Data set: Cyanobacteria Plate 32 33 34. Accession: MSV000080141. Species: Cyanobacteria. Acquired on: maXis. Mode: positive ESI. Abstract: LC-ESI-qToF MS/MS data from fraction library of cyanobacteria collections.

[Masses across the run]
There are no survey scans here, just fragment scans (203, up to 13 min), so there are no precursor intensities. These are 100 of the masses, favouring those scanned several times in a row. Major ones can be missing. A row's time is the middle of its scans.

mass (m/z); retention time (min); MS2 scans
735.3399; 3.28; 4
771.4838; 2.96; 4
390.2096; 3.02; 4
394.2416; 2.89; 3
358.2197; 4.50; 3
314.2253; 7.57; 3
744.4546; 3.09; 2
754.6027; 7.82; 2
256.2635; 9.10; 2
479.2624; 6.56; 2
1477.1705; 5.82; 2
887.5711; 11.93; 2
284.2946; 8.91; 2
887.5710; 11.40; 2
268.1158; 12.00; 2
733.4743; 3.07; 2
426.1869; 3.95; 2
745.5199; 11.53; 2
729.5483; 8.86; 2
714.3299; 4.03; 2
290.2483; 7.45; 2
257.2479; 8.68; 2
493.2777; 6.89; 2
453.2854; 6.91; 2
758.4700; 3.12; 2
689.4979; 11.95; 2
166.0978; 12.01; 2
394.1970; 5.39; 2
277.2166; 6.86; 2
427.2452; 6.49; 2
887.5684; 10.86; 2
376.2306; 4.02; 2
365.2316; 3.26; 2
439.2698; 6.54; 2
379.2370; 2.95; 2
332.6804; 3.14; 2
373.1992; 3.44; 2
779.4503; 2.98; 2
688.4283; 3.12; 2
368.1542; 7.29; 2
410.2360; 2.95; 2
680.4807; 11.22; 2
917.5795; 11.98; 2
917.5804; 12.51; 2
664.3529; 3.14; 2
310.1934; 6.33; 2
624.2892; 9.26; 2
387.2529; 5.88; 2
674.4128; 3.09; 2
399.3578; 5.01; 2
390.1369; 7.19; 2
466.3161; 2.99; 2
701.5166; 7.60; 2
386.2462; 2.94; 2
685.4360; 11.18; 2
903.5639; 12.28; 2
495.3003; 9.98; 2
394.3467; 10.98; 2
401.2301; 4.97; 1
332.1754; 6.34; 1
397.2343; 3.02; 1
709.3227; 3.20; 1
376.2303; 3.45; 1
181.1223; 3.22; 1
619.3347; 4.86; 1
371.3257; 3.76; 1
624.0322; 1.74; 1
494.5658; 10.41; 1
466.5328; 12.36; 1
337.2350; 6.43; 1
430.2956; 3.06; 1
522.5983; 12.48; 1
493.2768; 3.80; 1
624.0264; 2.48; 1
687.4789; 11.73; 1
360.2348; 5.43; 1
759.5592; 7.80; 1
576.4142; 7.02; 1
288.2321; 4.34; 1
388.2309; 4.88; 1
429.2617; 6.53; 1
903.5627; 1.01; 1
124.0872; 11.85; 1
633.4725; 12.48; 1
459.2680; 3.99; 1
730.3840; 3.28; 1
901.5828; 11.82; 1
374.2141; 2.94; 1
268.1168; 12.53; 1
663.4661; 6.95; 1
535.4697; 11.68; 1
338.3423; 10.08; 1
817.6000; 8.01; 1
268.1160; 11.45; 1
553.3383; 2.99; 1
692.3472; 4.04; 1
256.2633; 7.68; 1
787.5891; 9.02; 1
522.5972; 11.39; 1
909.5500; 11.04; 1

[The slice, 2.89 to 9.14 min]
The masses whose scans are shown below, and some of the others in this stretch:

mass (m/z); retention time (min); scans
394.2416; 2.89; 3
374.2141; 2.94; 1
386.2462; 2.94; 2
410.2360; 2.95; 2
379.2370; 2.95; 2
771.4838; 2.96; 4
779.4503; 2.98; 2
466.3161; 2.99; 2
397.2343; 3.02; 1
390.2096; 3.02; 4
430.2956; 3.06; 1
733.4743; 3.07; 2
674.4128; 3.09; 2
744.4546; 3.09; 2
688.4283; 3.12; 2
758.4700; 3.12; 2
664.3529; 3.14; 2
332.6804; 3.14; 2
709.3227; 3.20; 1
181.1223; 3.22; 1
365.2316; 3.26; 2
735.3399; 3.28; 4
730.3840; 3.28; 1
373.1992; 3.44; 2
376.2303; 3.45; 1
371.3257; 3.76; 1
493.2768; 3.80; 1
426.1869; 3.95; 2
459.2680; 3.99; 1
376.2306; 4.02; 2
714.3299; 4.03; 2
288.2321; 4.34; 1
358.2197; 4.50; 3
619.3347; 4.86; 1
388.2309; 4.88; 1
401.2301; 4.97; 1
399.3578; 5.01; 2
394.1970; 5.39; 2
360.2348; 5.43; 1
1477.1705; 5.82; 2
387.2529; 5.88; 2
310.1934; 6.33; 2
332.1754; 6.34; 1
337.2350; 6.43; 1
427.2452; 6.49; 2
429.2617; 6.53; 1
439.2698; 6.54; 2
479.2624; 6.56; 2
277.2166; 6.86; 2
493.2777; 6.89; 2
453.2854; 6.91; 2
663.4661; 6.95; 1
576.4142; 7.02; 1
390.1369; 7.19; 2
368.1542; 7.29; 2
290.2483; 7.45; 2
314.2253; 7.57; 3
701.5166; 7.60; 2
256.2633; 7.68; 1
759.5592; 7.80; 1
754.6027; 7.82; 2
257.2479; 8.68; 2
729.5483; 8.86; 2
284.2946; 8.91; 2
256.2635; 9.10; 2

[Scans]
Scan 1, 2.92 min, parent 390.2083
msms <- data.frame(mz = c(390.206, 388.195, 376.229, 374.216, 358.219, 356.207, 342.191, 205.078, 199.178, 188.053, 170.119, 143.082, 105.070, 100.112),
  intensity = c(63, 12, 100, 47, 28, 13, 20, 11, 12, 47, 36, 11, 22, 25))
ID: Low-mass fragments fit 105.070 C8H9+, 100.112 C6H14N+. No confident formula. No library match.

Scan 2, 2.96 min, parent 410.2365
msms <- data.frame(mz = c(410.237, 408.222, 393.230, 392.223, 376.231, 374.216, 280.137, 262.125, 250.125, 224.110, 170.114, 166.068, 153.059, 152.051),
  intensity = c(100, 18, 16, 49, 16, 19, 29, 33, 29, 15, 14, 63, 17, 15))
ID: Best ion formula, uncertain: C22H36NO4S+. A better scan would help confirm this. (p = 0.80).
Annotated peaks: 410.237 = C22H36NO4S+ precursor; 392.223 = C22H34NO3S+ (loss of H2O); 374.216 = C22H32NO2S+ (loss of 2 H2O); 280.137 = C15H22NO2S+; 262.125 = C15H20NOS+; 250.125 = C14H20NOS+; 224.110 = C12H18NOS+; 166.068 = C9H12NS+

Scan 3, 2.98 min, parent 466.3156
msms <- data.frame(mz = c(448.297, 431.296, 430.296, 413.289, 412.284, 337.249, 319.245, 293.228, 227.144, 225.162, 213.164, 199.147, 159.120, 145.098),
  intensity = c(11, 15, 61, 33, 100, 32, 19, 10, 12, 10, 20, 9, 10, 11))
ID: Best ion formula, uncertain: C26H44NO6+. Another ion of the same compound would help confirm this. (p = 0.85).
Annotated peaks: 430.296 = C26H40NO4+ (loss of 2 H2O); 412.284 = C26H38NO3+ (loss of 3 H2O); 227.144 = C16H19O+; 213.164 = C16H21+; 199.147 = C15H19+

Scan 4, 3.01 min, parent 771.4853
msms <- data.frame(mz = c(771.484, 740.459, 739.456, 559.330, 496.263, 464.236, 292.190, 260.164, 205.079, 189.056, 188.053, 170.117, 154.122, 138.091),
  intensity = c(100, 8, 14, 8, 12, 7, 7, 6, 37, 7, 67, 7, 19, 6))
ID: C41H67N6O6S+; most likely C41H66N6O6S as [M+H]+. No structure assigned. (p = 0.98). Likely class: Peptidomimetics.
Annotated peaks: 771.484 = C41H67N6O6S+ precursor; 739.456 = C40H63N6O5S+ (loss of CH4O); 496.263 = C28H38N3O3S+; 464.236 = C27H34N3O2S+; 292.190 = C17H26NO3+; 260.164 = C16H22NO2+; 205.079 = C11H13N2S+; 188.053 = C11H10NS+; 170.117 = C9H16NO2+; 154.122 = C9H16NO+; 138.091 = C8H12NO+

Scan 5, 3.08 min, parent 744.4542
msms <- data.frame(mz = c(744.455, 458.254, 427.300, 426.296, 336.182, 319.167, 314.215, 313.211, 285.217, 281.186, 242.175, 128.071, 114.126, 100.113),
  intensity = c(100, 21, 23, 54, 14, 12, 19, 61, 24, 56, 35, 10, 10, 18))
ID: Low-mass fragments fit 128.071 C6H10NO2+. No confident formula. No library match.

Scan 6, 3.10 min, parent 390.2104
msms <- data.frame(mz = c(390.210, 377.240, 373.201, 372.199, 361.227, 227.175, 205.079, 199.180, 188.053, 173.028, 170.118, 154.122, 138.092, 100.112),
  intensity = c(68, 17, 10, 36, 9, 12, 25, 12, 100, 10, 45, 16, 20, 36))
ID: Precursor loses H2O to 372.199. Low-mass fragments fit 138.092 C8H12NO+, 100.112 C6H14N+. No confident formula. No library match.

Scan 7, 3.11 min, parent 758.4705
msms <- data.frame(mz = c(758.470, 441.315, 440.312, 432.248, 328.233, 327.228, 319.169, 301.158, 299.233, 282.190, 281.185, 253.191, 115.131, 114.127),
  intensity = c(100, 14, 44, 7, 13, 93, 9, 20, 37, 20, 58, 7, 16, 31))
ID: Best ion formula, uncertain: C40H64N5O9+. (p = 0.51).
Annotated peaks: 758.470 = C40H64N5O9+ precursor; 440.312 = C23H42N3O5+; 432.248 = C23H34N3O5+; 327.228 = C17H31N2O4+; 319.169 = C22H23O2+; 301.158 = C22H21O+; 299.233 = C16H31N2O3+; 281.185 = C15H25N2O3+; 253.191 = C14H25N2O2+; 114.127 = C7H16N+

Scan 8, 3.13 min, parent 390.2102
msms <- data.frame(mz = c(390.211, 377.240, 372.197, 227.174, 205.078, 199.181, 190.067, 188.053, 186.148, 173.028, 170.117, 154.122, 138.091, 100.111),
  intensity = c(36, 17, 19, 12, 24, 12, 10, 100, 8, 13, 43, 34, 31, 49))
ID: Precursor loses H2O to 372.197. Low-mass fragments fit 100.111 C6H14N+. No confident formula. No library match.

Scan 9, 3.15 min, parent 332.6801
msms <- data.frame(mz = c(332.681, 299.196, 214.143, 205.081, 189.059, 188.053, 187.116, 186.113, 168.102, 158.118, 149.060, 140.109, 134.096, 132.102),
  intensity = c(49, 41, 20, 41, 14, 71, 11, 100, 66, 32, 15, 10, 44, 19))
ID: Low-mass fragments fit 132.102 C6H14NO2+. No confident formula. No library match.

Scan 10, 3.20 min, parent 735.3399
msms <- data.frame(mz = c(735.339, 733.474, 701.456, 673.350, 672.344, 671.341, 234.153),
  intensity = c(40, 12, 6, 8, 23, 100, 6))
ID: C37H52N4NaO8S+; most likely C37H52N4O8S as [M+Na]+. No structure assigned. Another ion of the same compound would help confirm this. (p = 0.86).
Annotated peaks: 735.339 = C37H52N4NaO8S+ precursor; 234.153 = C11H24NO2S+

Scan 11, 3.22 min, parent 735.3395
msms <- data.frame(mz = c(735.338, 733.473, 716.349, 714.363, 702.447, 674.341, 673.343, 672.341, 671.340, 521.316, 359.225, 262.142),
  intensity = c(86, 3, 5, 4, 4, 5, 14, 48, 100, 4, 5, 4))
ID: C37H52N4NaO8S+; most likely C37H52N4O8S as [M+Na]+. No structure assigned. Another ion of the same compound would help confirm this. (p = 0.86).
Annotated peaks: 735.338 = C37H52N4NaO8S+ precursor; 674.341 = C36H49N3NaO8+ (loss of CH3NS)

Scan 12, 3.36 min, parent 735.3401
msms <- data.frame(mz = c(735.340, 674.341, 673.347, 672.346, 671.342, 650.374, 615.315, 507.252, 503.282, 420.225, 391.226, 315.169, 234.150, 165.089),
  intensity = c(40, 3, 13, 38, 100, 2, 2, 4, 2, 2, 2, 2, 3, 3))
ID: Best ion formula, uncertain: C37H52N4NaO8S+. Another ion of the same compound would help confirm this. (p = 0.73)

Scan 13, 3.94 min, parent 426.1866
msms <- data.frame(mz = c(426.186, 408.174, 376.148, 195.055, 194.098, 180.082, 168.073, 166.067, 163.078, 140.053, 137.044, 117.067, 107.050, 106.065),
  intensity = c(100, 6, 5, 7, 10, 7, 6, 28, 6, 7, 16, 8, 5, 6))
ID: Precursor loses H2O to 408.174. Low-mass fragments fit 107.050 C7H7O+, 106.065 C7H8N+. No confident formula. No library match.

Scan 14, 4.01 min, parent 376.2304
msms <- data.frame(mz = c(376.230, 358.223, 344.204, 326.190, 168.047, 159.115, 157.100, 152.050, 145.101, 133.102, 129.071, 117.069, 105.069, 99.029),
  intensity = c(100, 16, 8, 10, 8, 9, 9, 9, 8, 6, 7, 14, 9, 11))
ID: C22H34NO2S+; most likely C22H33NO2S as [M+H]+. No structure assigned. A better scan would help confirm this. (p = 0.74).
Annotated peaks: 376.230 = C22H34NO2S+ precursor; 344.204 = C21H30NOS+ (loss of CH4O); 168.047 = C8H10NOS+; 152.050 = C11H6N+; 145.101 = C11H13+; 133.102 = C10H13+; 129.071 = C10H9+; 117.069 = C9H9+; 105.069 = C8H9+

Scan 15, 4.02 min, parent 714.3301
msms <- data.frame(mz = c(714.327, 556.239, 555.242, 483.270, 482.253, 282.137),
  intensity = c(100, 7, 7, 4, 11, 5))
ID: C37H49N5NaO6S+; most likely C37H49N5O6S as [M+Na]+. No structure assigned. A better scan would help confirm this. (p = 0.72)

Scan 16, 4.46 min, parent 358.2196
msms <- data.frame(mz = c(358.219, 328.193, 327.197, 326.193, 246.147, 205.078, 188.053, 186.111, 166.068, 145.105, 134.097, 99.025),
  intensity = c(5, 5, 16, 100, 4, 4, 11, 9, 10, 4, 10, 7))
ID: Precursor loses CH4O to 326.193. Low-mass fragments fit 134.097 C9H12N+. No confident formula. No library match.

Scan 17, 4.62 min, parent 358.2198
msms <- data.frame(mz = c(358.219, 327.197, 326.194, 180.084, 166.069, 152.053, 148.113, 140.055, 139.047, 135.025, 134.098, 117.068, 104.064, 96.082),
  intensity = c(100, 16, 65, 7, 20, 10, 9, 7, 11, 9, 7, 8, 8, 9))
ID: Precursor loses CH4O to 326.194. Low-mass fragments fit 148.113 C10H14N+, 96.082 C6H10N+. No confident formula. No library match.

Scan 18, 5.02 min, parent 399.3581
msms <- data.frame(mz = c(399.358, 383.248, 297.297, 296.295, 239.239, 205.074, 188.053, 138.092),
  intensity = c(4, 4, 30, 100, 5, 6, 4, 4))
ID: [M+H]+ of C23H46N2O3; probably pendecamaine, CCCCCCCCCCCCCCCC(=O)NCCC[N+](C)(C)CC(=O)[O-] or a near isomer. (p = 0.80). Likely class: Carboxylic acids and derivatives.
Annotated peaks: 399.358 = C23H47N2O3+ precursor; 296.295 = C19H38NO+; 138.092 = C8H12NO+

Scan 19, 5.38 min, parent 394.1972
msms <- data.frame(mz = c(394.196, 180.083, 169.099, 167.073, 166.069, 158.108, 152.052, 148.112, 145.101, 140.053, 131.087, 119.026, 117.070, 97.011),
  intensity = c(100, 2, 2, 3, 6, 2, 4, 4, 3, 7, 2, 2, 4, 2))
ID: Low-mass fragments fit 148.112 C10H14N+, 145.101 C11H13+, 117.070 C9H9+. No confident formula. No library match.

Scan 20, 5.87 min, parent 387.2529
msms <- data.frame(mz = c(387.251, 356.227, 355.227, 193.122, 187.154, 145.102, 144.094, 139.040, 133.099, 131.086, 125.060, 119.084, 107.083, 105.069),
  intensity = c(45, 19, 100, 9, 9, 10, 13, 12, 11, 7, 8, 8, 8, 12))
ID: C24H35O4+; most likely C24H34O4 as [M+H]+. No structure assigned. (p = 0.73).
Annotated peaks: 387.251 = C24H35O4+ precursor; 355.227 = C23H31O3+ (loss of CH4O); 193.122 = C12H17O2+; 145.102 = C11H13+; 144.094 = C11H12+•; 139.040 = C7H7O3+; 131.086 = C10H11+; 125.060 = C7H9O2+; 105.069 = C8H9+

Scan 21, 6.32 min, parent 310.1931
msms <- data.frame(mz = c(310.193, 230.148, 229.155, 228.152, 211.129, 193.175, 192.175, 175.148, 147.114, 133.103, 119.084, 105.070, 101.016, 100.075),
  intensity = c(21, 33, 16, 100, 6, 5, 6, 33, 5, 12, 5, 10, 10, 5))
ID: [M+H]+ of C18H28ClNO; probably Janthielamide, CC(C)=CC(=O)NCCC(C)C=CCC(C)C=CC=CCl or a near isomer. (p = 0.78).
Annotated peaks: 310.193 = C18H29ClNO+ precursor; 228.152 = C13H23ClN+ (loss of C5H6O); 192.175 = C13H22N+; 175.148 = C13H19+; 105.070 = C8H9+; 101.016 = C5H6Cl+; 100.075 = C5H10NO+

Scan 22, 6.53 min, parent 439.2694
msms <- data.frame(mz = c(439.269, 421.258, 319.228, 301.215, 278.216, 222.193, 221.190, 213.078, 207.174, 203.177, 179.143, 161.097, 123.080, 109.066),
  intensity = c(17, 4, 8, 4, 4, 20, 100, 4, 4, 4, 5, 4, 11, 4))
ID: Best ion formula, uncertain: C24H39O7+. (p = 0.64).
Annotated peaks: 439.269 = C24H39O7+ precursor; 319.228 = C20H31O3+; 301.215 = C20H29O2+; 221.190 = C15H25O+; 179.143 = C12H19O+; 161.097 = C11H13O+; 123.080 = C8H11O+

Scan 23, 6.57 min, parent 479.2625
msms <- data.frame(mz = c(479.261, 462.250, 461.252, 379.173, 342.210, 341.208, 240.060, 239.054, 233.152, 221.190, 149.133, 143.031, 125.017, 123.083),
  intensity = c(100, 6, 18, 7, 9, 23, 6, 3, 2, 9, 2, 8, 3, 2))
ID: C24H40NaO8+; most likely C24H40O8 as [M+Na]+. No structure assigned. (p = 0.89).
Annotated peaks: 479.261 = C24H40NaO8+ precursor; 461.252 = C24H38NaO7+ (loss of H2O); 379.173 = C18H28NaO7+; 341.208 = C20H30NaO3+; 221.190 = C15H25O+; 149.133 = C11H17+; 143.031 = C4H8NaO4+

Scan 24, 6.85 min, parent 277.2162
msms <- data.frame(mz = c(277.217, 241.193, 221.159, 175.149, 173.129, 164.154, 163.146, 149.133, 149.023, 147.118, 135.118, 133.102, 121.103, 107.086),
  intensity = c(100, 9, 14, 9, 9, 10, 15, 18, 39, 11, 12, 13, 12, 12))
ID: The ion is C18H29O2+.

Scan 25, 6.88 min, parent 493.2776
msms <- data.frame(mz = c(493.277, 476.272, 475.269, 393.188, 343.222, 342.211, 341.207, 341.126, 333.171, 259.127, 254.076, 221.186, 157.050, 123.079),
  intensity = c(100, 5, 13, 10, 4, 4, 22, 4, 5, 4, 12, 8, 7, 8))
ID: C25H42NaO8+; most likely C25H42O8 as [M+Na]+. No structure assigned. (p = 0.81).
Structure candidates for C25H42O8 [M+Na]+, most likely first: 0.16 CCCCCC(O)C=CC1C(=O)CC(O)C1CCCCCCC(=O)OC(CO)COC(C)=O; 0.13 CCCCCC(O)C=CC1C(=O)CC(O)C1CCCCCCC(=O)OCC(CO)OC(C)=O; 0.10 CCCCCC(O)C=CC1C(=O)CC(O)C1CCCCCCC(=O)OCC(O)COC(C)=O; 0.61 something else
Annotated peaks: 493.277 = C25H42NaO8+ precursor; 475.269 = C25H40NaO7+ (loss of H2O); 393.188 = C19H30NaO7+; 341.207 = C20H30NaO3+; 221.186 = C13H26NaO+; 157.050 = C7H9O4+; 123.079 = C6H12NaO+

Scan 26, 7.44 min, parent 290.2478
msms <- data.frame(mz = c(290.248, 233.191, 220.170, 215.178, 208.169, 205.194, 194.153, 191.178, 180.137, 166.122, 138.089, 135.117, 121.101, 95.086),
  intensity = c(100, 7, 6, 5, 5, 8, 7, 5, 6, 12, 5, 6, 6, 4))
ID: Best ion formula, uncertain: C19H32NO+. (p = 0.81).
Annotated peaks: 290.248 = C19H32NO+ precursor; 233.191 = C16H25O+ (loss of C3H7N); 220.170 = C14H22NO+ (loss of C5H10); 215.178 = C16H23+ (loss of C3H9NO); 208.169 = C13H22NO+ (loss of C6H10); 205.194 = C15H25+ (loss of C4H7NO); 194.153 = C12H20NO+ (loss of C7H12); 166.122 = C10H16NO+; 135.117 = C10H15+; 121.101 = C9H13+; 95.086 = C7H11+

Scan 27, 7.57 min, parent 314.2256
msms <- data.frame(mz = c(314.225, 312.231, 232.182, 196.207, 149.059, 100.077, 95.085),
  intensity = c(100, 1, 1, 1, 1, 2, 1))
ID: Low-mass fragments fit 100.077 C5H10NO+, 95.085 C7H11+. No confident formula. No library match.

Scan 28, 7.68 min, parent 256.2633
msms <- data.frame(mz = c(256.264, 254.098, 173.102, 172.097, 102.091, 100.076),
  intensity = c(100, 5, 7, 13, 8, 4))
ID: C16H34NO+; most likely C16H33NO as [M+H]+. No structure assigned.

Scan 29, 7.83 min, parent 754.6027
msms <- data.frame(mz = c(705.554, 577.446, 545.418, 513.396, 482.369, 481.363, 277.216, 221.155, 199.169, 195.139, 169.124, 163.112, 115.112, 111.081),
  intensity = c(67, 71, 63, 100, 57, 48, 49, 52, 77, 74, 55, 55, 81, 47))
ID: Low-mass fragments fit 163.112 C11H15O+, 111.081 C7H11O+. No confident formula. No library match.

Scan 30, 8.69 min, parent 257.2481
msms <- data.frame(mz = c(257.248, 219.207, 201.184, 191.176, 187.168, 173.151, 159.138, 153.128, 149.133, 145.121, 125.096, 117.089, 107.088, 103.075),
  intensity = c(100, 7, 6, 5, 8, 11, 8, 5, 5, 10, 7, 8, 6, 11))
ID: Best ion formula, uncertain: C16H33O2+. (p = 0.80).
Structure candidates for C16H32O2 [M+H]+, most likely first: 0.18 Methyl pentadecanoate, CCCCCCCCCCCCCCC(=O)OC; 0.82 something else
Annotated peaks: 257.248 = C16H33O2+ precursor; 201.184 = C12H25O2+ (loss of C4H8); 187.168 = C11H23O2+ (loss of C5H10); 159.138 = C9H19O2+ (loss of C7H14); 145.121 = C8H17O2+; 125.096 = C8H13O+; 103.075 = C5H11O2+

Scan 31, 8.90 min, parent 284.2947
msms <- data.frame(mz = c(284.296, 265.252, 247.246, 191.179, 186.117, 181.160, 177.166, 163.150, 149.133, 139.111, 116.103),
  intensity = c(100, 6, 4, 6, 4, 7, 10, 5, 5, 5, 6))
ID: Best ion formula, uncertain: C18H38NO+.

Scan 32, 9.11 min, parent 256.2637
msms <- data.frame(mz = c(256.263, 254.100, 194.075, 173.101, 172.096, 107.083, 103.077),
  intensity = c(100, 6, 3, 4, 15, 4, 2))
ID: Best ion formula, uncertain: C16H34NO+.

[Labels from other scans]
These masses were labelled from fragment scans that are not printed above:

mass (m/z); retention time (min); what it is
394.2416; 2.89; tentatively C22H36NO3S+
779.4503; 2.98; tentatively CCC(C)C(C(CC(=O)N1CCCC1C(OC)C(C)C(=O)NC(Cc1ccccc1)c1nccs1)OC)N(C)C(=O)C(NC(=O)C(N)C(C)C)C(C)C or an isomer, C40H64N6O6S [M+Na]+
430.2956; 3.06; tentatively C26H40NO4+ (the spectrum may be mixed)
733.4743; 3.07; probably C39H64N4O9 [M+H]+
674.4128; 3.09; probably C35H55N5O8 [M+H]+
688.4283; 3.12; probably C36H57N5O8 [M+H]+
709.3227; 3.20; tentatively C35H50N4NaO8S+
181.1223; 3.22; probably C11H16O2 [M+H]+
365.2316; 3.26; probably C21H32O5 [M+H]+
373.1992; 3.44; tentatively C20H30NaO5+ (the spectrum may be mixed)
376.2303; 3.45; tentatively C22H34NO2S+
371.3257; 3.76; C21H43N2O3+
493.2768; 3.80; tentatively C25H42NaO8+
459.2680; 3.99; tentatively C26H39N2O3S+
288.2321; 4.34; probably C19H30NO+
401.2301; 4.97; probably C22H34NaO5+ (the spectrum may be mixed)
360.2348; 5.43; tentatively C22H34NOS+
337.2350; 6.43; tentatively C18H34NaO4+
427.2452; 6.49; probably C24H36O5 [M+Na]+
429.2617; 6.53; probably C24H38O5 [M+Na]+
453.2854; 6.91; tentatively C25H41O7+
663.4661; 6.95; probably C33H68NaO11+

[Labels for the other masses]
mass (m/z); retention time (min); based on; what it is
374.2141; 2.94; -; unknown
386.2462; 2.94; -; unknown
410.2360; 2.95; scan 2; tentatively C22H36NO4S+
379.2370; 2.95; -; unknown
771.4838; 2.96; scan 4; probably C41H66N6O6S [M+H]+
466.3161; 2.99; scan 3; tentatively C26H44NO6+
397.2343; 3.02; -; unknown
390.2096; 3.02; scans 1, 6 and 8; unknown
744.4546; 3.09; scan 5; unknown
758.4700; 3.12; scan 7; tentatively C40H64N5O9+
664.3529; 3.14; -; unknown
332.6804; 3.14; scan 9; unknown
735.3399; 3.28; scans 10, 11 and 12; probably C37H52N4O8S [M+Na]+
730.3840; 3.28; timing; probably [M+NH4]+ of the molecule that gives 735.3399 (C37H52N4O8S)
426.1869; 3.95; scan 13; unknown
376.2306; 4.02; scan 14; probably C22H33NO2S [M+H]+
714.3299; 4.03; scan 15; probably C37H49N5O6S [M+Na]+
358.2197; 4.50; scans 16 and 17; unknown
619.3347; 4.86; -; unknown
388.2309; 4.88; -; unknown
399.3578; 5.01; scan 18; likely pendecamaine or an isomer, C23H46N2O3 [M+H]+, usually a lab contaminant
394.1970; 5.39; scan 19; unknown
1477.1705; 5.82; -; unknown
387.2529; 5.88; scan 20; probably C24H34O4 [M+H]+
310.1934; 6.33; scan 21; likely Janthielamide or an isomer, C18H28ClNO [M+H]+
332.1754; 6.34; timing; probably [M+Na]+ of the molecule that gives 310.1934 (likely Janthielamide or an isomer)
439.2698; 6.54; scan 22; tentatively C24H39O7+
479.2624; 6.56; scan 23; probably C24H40O8 [M+Na]+
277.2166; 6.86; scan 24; probably C18H29O2+
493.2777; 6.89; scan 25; probably C25H42O8 [M+Na]+
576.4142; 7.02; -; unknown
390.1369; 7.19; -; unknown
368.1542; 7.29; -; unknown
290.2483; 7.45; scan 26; tentatively C19H32NO+
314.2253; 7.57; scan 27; unknown
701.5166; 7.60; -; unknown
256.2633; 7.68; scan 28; probably C16H33NO [M+H]+
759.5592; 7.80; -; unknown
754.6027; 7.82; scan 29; unknown
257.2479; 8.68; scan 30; tentatively C16H33O2+
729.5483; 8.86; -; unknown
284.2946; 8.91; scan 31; tentatively C18H38NO+
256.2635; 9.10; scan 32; tentatively C16H34NO+

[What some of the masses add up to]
- At 3.28 min, 2 masses probably come from one molecule, C37H52N4O8S: 735.3399 [M+Na]+ and 730.3840 [M+NH4]+.
- At 6.33 min, 2 masses probably come from one molecule, likely Janthielamide or an isomer (C18H28ClNO): 310.1934 [M+H]+ and 332.1754 [M+Na]+.